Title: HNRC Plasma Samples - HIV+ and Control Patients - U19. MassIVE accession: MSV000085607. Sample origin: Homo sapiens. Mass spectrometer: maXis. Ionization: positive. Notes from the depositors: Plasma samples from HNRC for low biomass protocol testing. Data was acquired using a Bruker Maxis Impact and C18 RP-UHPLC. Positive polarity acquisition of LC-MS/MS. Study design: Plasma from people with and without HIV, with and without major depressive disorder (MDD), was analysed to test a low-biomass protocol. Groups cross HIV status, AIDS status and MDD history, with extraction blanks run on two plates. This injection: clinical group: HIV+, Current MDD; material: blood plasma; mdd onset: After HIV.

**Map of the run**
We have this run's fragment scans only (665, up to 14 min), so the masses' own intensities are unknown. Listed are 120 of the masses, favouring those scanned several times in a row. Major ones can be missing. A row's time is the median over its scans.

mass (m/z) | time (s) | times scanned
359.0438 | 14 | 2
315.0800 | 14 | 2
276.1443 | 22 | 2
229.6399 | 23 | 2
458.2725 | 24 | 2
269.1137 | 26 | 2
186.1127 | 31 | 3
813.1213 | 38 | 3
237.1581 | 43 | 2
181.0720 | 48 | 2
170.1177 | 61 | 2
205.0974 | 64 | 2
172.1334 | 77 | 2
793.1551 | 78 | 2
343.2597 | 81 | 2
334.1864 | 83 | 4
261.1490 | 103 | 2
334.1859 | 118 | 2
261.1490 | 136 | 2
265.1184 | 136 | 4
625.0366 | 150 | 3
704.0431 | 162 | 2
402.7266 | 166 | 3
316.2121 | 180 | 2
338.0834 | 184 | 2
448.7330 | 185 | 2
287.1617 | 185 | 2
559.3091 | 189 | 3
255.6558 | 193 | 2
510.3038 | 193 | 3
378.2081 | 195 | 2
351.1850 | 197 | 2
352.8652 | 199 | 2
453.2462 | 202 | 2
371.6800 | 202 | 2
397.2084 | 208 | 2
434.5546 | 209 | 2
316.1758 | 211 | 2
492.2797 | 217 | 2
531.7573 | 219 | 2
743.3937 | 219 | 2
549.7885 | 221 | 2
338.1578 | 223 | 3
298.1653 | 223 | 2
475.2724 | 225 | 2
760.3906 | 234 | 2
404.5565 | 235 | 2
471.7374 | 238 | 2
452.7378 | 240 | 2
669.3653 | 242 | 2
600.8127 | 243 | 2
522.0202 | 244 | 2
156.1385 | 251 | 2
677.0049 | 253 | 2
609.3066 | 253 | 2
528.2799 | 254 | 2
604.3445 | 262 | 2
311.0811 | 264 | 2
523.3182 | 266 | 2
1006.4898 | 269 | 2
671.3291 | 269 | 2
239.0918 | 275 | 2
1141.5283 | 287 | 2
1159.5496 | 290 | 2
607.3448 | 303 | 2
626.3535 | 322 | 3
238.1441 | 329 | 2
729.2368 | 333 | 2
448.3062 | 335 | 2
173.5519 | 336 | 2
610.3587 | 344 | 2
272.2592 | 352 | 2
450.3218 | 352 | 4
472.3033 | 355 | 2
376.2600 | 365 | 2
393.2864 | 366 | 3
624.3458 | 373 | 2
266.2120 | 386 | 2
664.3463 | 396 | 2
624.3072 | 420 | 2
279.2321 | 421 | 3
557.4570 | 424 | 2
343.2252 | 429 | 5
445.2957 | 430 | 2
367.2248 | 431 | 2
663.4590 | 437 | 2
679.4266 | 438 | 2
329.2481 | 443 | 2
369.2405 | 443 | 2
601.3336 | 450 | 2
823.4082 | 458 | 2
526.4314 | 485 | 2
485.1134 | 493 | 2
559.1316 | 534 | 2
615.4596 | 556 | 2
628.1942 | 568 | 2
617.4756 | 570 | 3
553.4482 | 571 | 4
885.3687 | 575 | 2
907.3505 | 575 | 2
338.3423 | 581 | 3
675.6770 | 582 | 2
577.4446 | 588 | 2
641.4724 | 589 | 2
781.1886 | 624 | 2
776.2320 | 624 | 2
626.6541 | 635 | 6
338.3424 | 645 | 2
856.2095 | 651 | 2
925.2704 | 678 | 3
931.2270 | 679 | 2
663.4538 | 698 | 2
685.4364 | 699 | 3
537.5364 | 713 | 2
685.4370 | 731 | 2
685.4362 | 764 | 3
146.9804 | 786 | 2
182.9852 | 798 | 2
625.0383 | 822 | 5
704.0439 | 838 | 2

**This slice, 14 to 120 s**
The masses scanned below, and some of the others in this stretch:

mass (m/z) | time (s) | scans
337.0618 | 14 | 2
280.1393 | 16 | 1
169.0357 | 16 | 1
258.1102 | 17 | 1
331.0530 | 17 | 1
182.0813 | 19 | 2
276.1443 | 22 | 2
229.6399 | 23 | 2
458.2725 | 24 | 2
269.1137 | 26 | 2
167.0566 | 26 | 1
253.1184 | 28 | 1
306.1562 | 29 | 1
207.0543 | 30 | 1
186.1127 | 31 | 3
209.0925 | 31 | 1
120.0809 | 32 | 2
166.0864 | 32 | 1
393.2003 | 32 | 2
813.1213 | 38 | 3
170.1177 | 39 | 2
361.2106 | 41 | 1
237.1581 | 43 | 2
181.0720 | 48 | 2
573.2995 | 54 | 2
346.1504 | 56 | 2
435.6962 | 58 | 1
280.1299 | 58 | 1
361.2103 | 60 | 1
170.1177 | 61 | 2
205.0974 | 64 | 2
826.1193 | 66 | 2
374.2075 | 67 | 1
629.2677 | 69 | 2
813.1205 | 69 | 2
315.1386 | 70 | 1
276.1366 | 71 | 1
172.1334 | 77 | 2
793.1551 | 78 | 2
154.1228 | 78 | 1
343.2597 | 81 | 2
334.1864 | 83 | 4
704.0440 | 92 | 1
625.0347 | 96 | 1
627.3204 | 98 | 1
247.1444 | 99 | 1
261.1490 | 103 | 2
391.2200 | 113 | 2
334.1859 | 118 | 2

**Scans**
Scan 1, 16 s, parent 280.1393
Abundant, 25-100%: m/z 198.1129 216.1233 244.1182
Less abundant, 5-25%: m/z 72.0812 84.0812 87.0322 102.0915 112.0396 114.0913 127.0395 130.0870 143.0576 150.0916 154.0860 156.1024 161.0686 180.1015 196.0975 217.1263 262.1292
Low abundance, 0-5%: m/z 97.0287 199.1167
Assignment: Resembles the [M+H]+ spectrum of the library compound (CC(C)(C)C(N)C(=O)OCC(=O)C(O)C(O)C(O)CO, m/z 294.1547); the precursor differs by -CH2. That gives C11H21NO7 ([M+H]+). Treat the relationship as a lead only.

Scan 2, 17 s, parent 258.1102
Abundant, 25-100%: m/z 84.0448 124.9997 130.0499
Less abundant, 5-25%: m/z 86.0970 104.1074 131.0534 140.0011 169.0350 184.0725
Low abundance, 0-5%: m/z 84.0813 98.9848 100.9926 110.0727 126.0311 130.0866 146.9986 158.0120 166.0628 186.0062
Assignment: Composition C8H21NO6P+; not identified further. Estimated probability 0.96. Class: Glycerophospholipids.

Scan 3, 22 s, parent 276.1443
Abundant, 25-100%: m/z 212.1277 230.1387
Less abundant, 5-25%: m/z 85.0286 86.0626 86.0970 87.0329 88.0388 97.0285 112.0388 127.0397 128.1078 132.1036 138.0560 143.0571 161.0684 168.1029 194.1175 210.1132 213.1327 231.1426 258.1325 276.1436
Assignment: Composition C12H22NO6+; not identified further. Estimated probability 1.00. Class: Carboxylic acids and derivatives.

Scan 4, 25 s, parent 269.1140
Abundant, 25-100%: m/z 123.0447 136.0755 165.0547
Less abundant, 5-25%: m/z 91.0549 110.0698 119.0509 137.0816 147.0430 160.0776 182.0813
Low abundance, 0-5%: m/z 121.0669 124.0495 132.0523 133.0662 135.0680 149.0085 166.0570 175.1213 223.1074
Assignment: C12H16N2O5, seen as [M+H]+. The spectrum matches Ser-Tyr, O=C(NC(Cc1ccc(O)cc1)C(=O)O)C(N)CO (MSI level 2). Class: Organic acids and derivatives / Carboxylic acids and derivatives.

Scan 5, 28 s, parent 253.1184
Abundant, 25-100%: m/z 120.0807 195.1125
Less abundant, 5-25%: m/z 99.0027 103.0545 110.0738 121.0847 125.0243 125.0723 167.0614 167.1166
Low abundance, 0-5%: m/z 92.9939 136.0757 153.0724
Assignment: C12H17N2O4+; most likely C12H16N2O4 as [M+H]+. No structure assigned. Estimated probability 0.93. Class: Carboxylic acids and derivatives.

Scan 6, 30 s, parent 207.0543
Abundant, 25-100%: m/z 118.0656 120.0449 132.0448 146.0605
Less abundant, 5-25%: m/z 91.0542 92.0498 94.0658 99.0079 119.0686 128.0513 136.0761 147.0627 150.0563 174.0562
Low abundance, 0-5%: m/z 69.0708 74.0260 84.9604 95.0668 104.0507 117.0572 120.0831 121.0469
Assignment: By mass alone: 99.0079 C4H3O3+, 94.0658 C6H8N+, 92.0498 C6H6N+, 91.0542 C7H7+. Commonly read as 91.0542 (benzyl or tropylium), though other structures fit. No formula scored well. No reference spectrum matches.

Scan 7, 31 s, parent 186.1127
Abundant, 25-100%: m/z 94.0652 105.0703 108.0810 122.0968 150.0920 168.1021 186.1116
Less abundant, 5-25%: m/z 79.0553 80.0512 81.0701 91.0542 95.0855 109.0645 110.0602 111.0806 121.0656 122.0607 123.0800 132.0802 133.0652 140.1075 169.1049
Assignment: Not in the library, but it fragments like 2-(4-Hydroxy-3-morpholinyl)-2-cyclohexen-1-one (O=C1CCC=CC1C1COCCN1O) offset by -12.0000 = -C. Formula C9H15NO3, [M+H]+. The link is tentative.

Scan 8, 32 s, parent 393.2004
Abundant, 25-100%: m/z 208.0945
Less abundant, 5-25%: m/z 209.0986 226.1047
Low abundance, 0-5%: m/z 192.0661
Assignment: Comes out with scan 7, and together they fit one molecule, C9H15NO3, as [M+H]+ there and [2M+Na]+ here. That would make the ion C18H30N2NaO6+.

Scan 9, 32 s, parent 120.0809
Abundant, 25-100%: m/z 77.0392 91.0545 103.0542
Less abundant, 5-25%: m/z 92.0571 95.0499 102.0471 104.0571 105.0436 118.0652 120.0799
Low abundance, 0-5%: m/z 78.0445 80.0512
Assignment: Composition C8H10N+; not identified further. Estimated probability 1.00.

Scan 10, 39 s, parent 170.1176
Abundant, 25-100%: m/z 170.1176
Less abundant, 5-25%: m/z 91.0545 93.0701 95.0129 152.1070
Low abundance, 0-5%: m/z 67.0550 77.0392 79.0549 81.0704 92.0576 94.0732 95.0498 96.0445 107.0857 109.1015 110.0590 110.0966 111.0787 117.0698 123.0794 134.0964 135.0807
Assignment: Composition C9H16NO2+; not identified further. Estimated probability 1.00.

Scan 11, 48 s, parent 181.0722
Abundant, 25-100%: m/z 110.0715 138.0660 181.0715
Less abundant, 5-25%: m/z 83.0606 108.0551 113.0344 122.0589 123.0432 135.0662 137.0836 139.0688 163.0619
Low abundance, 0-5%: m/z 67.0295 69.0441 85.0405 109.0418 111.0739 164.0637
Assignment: Putatively Theobromine (C7H8N4O2, [M+H]+): Cn1cnc2c1c(=O)[nH]c(=O)n2C. (Imidazopyrimidines)

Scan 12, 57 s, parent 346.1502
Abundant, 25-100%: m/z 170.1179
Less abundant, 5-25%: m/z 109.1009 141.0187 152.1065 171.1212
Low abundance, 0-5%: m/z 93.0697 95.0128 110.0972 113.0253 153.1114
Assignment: Precursor loses C6H8O6 to 170.1179. Tentative composition C15H24NO8+. Estimated probability 0.69.

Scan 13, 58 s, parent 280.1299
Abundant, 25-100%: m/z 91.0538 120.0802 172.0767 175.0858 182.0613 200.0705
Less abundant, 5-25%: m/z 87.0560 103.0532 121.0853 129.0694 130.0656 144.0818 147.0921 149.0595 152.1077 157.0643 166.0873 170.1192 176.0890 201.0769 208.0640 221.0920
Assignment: Likely asparaginyl-phenylalanine, NC(=O)CC(N)C(=O)NC(Cc1ccccc1)C(=O)O or a close isomer (C13H17N3O4, [M+H]+). Estimated probability 0.79. Class: Carboxylic acids and derivatives.

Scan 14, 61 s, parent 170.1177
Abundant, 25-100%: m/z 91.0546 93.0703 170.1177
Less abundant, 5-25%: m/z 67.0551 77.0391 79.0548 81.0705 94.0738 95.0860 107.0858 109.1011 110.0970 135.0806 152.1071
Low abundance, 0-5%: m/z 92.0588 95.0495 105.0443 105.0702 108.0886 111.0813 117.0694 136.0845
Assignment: C9H16NO2+; most likely C9H15NO2 as [M+H]+. No structure assigned. Estimated probability 0.97.

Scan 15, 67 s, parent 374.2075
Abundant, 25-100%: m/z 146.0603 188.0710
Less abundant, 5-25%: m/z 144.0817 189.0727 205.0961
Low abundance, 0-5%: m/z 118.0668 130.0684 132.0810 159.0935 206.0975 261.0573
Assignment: C20H28N3O4+; most likely C20H27N3O4 as [M+H]+. No structure assigned. Estimated probability 0.87. Class: Carboxylic acids and derivatives.

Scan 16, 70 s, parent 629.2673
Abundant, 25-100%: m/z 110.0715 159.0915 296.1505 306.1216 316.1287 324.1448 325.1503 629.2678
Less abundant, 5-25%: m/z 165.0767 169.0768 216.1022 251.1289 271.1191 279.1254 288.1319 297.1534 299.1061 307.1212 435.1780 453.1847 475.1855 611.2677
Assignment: C28H37N8O9+; most likely C28H36N8O9 as [M+H]+. No structure assigned. Estimated probability 0.96. Class: Polypeptides.
Ranked candidates for C28H36N8O9 [M+H]+:
  0.22 CC(NC(=O)C(CO)NC(=O)C(CCC(=O)O)NC(=O)C(Cc1c[nH]c2ccccc12)NC(=O)C(N)Cc1cnc[nH]1)C(=O)O (in silico)
  0.78 other

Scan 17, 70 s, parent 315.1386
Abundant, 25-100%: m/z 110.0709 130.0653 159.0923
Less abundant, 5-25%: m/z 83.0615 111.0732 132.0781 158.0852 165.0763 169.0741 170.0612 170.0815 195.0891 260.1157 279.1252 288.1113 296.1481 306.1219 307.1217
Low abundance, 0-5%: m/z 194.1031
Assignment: By mass alone: 170.0815 C8H12NO3+, 159.0923 C10H11N2+, 130.0653 C9H8N+, 110.0709 C5H8N3+. Commonly read as 159.0923 (tryptophan immonium), 130.0653 (indole methylene), 110.0709 (histidine immonium), though other structures fit. No formula scored well. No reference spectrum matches.

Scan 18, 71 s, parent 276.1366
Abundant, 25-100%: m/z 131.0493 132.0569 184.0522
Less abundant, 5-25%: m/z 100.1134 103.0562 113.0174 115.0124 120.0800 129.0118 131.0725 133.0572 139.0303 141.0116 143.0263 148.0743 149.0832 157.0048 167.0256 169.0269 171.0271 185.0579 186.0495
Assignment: Likely calcium adduct ion: CaC10H24N2O4+. Estimated probability 0.52.

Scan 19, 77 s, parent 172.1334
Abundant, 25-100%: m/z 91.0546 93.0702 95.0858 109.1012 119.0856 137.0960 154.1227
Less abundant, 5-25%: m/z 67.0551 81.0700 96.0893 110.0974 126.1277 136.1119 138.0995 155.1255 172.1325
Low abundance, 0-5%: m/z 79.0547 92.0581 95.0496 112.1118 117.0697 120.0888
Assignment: Level 2: gabapentin | C9H17NO2 | [M+H]+ | NCC1(CC(=O)O)CCCCC1. Class: Organic acids and derivatives > Carboxylic acids and derivatives.

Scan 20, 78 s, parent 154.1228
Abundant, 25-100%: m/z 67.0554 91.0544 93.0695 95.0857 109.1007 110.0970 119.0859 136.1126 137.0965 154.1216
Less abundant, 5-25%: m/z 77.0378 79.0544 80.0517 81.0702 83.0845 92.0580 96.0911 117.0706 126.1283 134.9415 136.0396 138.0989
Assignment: Appears at about the same time as scan 19, and together they fit one molecule, C9H17NO2, as [M+H]+ there and [M+H-H2O]+ here. So this ion is probably C9H16NO+.

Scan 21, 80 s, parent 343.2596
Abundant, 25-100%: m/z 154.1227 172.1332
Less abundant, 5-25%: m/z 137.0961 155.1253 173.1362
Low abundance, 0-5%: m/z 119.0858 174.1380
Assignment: Comes out with scan 19, and the two masses fit one molecule, C9H17NO2, as [M+H]+ there and [2M+H]+ here. The ion is then C18H35N2O4+.

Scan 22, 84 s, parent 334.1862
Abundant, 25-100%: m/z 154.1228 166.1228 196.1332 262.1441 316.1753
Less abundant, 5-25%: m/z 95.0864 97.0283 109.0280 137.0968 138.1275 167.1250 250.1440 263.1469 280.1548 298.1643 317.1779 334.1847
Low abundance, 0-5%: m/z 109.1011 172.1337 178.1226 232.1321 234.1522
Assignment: C15H28NO7+; most likely C15H27NO7 as [M+H]+. No structure assigned. Estimated probability 0.91.

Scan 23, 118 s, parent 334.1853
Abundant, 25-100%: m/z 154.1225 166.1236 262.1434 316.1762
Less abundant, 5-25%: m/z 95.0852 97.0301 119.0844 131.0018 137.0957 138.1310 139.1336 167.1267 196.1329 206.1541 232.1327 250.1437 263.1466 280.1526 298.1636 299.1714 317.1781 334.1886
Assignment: C15H28NO7+; most likely C15H27NO7 as [M+H]+. No structure assigned. Estimated probability 0.91.

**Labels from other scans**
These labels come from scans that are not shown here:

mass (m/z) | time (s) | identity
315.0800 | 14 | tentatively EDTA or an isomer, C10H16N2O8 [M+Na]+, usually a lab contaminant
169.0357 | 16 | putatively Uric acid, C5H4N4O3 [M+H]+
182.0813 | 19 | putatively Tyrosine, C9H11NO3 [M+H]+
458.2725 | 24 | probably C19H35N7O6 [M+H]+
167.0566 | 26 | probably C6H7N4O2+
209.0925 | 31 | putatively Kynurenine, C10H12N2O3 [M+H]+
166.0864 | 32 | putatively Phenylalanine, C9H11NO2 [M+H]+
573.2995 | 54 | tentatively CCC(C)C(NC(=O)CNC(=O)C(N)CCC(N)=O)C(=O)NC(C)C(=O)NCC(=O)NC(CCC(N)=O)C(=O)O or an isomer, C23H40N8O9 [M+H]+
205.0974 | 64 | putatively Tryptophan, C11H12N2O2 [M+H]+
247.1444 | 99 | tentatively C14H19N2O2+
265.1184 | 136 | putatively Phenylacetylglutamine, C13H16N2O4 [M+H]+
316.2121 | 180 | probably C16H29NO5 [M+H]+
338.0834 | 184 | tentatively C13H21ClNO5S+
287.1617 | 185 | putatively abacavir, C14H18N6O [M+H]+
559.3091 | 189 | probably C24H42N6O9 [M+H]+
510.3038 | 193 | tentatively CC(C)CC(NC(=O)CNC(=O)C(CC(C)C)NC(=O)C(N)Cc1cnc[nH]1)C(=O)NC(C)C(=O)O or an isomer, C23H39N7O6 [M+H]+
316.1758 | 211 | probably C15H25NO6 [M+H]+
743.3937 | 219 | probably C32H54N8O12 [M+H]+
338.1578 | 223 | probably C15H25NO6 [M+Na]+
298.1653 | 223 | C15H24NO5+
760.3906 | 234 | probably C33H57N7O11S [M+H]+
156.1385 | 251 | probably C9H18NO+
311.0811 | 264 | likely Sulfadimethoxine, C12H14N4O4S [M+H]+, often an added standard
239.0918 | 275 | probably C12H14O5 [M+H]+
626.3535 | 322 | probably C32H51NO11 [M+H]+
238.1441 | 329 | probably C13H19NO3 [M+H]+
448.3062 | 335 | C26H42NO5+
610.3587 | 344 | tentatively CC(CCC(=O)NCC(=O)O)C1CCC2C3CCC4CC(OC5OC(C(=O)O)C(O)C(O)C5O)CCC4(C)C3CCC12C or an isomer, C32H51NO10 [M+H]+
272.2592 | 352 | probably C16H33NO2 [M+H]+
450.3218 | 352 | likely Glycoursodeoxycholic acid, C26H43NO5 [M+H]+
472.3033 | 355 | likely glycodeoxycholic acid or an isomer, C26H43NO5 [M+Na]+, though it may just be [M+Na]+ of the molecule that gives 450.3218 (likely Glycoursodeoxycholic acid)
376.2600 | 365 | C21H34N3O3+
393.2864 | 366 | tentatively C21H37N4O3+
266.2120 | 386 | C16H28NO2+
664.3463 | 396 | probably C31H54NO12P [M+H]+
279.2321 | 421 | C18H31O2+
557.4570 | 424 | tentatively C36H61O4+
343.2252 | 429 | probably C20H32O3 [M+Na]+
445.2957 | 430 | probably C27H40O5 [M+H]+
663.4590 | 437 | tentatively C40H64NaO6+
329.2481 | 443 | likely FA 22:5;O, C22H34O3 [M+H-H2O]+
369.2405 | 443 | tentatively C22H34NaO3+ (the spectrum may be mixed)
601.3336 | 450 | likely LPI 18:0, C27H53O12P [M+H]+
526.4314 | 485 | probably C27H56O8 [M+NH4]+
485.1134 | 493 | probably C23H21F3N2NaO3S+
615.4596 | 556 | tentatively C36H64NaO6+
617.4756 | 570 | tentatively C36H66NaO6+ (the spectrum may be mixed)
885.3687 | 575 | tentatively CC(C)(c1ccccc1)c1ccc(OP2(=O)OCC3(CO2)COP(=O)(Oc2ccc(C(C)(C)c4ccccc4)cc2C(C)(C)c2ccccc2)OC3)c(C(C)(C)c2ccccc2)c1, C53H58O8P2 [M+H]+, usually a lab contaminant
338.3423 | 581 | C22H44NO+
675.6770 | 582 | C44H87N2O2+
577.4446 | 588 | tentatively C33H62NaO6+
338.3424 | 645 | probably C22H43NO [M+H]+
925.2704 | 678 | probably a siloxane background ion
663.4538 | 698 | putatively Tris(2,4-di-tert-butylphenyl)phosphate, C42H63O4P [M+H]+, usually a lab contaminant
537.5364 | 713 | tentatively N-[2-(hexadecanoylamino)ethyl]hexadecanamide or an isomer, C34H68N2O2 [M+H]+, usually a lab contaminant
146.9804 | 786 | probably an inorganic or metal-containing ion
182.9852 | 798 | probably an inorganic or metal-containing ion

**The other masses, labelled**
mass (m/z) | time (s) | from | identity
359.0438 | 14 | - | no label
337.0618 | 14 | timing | probably [M+2Na-H]+ of the molecule that gives 315.0800 (tentatively EDTA or an isomer), usually a lab contaminant
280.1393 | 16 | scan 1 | probably C11H21NO7 [M+H]+
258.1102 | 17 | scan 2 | C8H21NO6P+
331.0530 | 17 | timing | probably [M+K]+ of the molecule that gives 315.0800 (tentatively EDTA or an isomer), usually a lab contaminant
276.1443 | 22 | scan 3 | C12H22NO6+
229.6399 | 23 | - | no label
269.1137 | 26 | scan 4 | putatively Ser-Tyr, C12H16N2O5 [M+H]+
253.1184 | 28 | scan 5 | probably C12H16N2O4 [M+H]+
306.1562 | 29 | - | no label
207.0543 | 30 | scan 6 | no label
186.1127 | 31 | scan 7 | probably C9H15NO3 [M+H]+
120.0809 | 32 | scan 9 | C8H10N+
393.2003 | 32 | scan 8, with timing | probably [2M+Na]+ of the molecule that gives 186.1127 (C9H15NO3)
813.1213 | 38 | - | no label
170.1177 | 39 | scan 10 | C9H16NO2+
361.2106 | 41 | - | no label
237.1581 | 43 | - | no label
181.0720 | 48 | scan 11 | putatively Theobromine, C7H8N4O2 [M+H]+
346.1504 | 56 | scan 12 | tentatively C15H24NO8+
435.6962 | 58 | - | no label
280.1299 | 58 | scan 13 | likely asparaginyl-phenylalanine or an isomer, C13H17N3O4 [M+H]+
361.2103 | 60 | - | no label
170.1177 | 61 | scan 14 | probably C9H15NO2 [M+H]+
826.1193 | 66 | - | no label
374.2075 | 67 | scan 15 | probably C20H27N3O4 [M+H]+
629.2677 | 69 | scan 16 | probably C28H36N8O9 [M+H]+
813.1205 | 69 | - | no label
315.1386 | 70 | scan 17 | no label
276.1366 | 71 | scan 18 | probably a calcium adduct ion
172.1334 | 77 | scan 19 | putatively gabapentin, C9H17NO2 [M+H]+
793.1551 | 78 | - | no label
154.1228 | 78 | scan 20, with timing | probably [M+H-H2O]+ of the molecule that gives 172.1334 (putatively gabapentin)
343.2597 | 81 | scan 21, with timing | probably [2M+H]+ of the molecule that gives 172.1334 (putatively gabapentin)
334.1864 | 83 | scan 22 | probably C15H27NO7 [M+H]+
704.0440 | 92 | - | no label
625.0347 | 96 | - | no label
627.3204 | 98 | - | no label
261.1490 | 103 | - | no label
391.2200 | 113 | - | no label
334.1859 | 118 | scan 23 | probably C15H27NO7 [M+H]+
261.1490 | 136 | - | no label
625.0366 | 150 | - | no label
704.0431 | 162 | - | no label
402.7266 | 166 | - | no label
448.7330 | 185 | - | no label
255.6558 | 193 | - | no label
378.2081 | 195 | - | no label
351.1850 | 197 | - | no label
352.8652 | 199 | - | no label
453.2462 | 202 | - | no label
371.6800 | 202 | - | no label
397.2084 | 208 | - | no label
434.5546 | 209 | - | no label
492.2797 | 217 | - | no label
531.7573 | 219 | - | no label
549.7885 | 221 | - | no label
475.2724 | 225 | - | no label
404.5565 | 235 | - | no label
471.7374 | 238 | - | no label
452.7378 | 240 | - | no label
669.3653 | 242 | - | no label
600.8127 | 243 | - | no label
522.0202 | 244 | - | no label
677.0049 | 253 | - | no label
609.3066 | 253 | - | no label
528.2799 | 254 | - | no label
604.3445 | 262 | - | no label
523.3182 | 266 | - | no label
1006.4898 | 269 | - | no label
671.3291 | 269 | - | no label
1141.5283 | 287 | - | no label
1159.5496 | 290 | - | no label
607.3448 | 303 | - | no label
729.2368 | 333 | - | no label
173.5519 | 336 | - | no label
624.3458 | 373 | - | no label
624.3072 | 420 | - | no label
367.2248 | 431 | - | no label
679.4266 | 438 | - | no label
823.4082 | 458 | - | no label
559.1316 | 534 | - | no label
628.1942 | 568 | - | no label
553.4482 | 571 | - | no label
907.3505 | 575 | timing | probably [M+Na]+ of the molecule that gives 885.3687 (C53H58O8P2), usually a lab contaminant
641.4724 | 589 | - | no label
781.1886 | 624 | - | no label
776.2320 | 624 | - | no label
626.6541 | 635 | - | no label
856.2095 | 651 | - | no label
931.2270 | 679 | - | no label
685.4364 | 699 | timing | probably [M+Na]+ of the molecule that gives 663.4538 (putatively Tris(2,4-di-tert-butylphenyl)phosphate), usually a lab contaminant
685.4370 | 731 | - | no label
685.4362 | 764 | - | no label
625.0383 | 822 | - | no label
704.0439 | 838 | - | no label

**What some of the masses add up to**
- At 14 s, 3 masses probably come from one molecule, tentatively EDTA or an isomer (C10H16N2O8), usually a lab contaminant: 315.0800 [M+Na]+, 331.0530 [M+K]+ and 337.0618 [M+2Na-H]+.
- At 31 s, 2 masses probably come from one molecule, C9H15NO3: 186.1127 [M+H]+ and 393.2003 [2M+Na]+.
- At 77 s, 3 masses probably come from one molecule, putatively gabapentin (C9H17NO2): 172.1334 [M+H]+, 154.1228 [M+H-H2O]+ and 343.2597 [2M+H]+.
- At 575 s, 2 masses probably come from one molecule, tentatively CC(C)(c1ccccc1)c1ccc(OP2(=O)OCC3(CO2)COP(=O)(Oc2ccc(C(C)(C)c4ccccc4)cc2C(C)(C)c2ccccc2)OC3)c(C(C)(C)c2ccccc2)c1 (C53H58O8P2), usually a lab contaminant: 885.3687 [M+H]+ and 907.3505 [M+Na]+.
- At 698 s, 2 masses probably come from one molecule, putatively Tris(2,4-di-tert-butylphenyl)phosphate (C42H63O4P), usually a lab contaminant: 663.4538 [M+H]+ and 685.4364 [M+Na]+.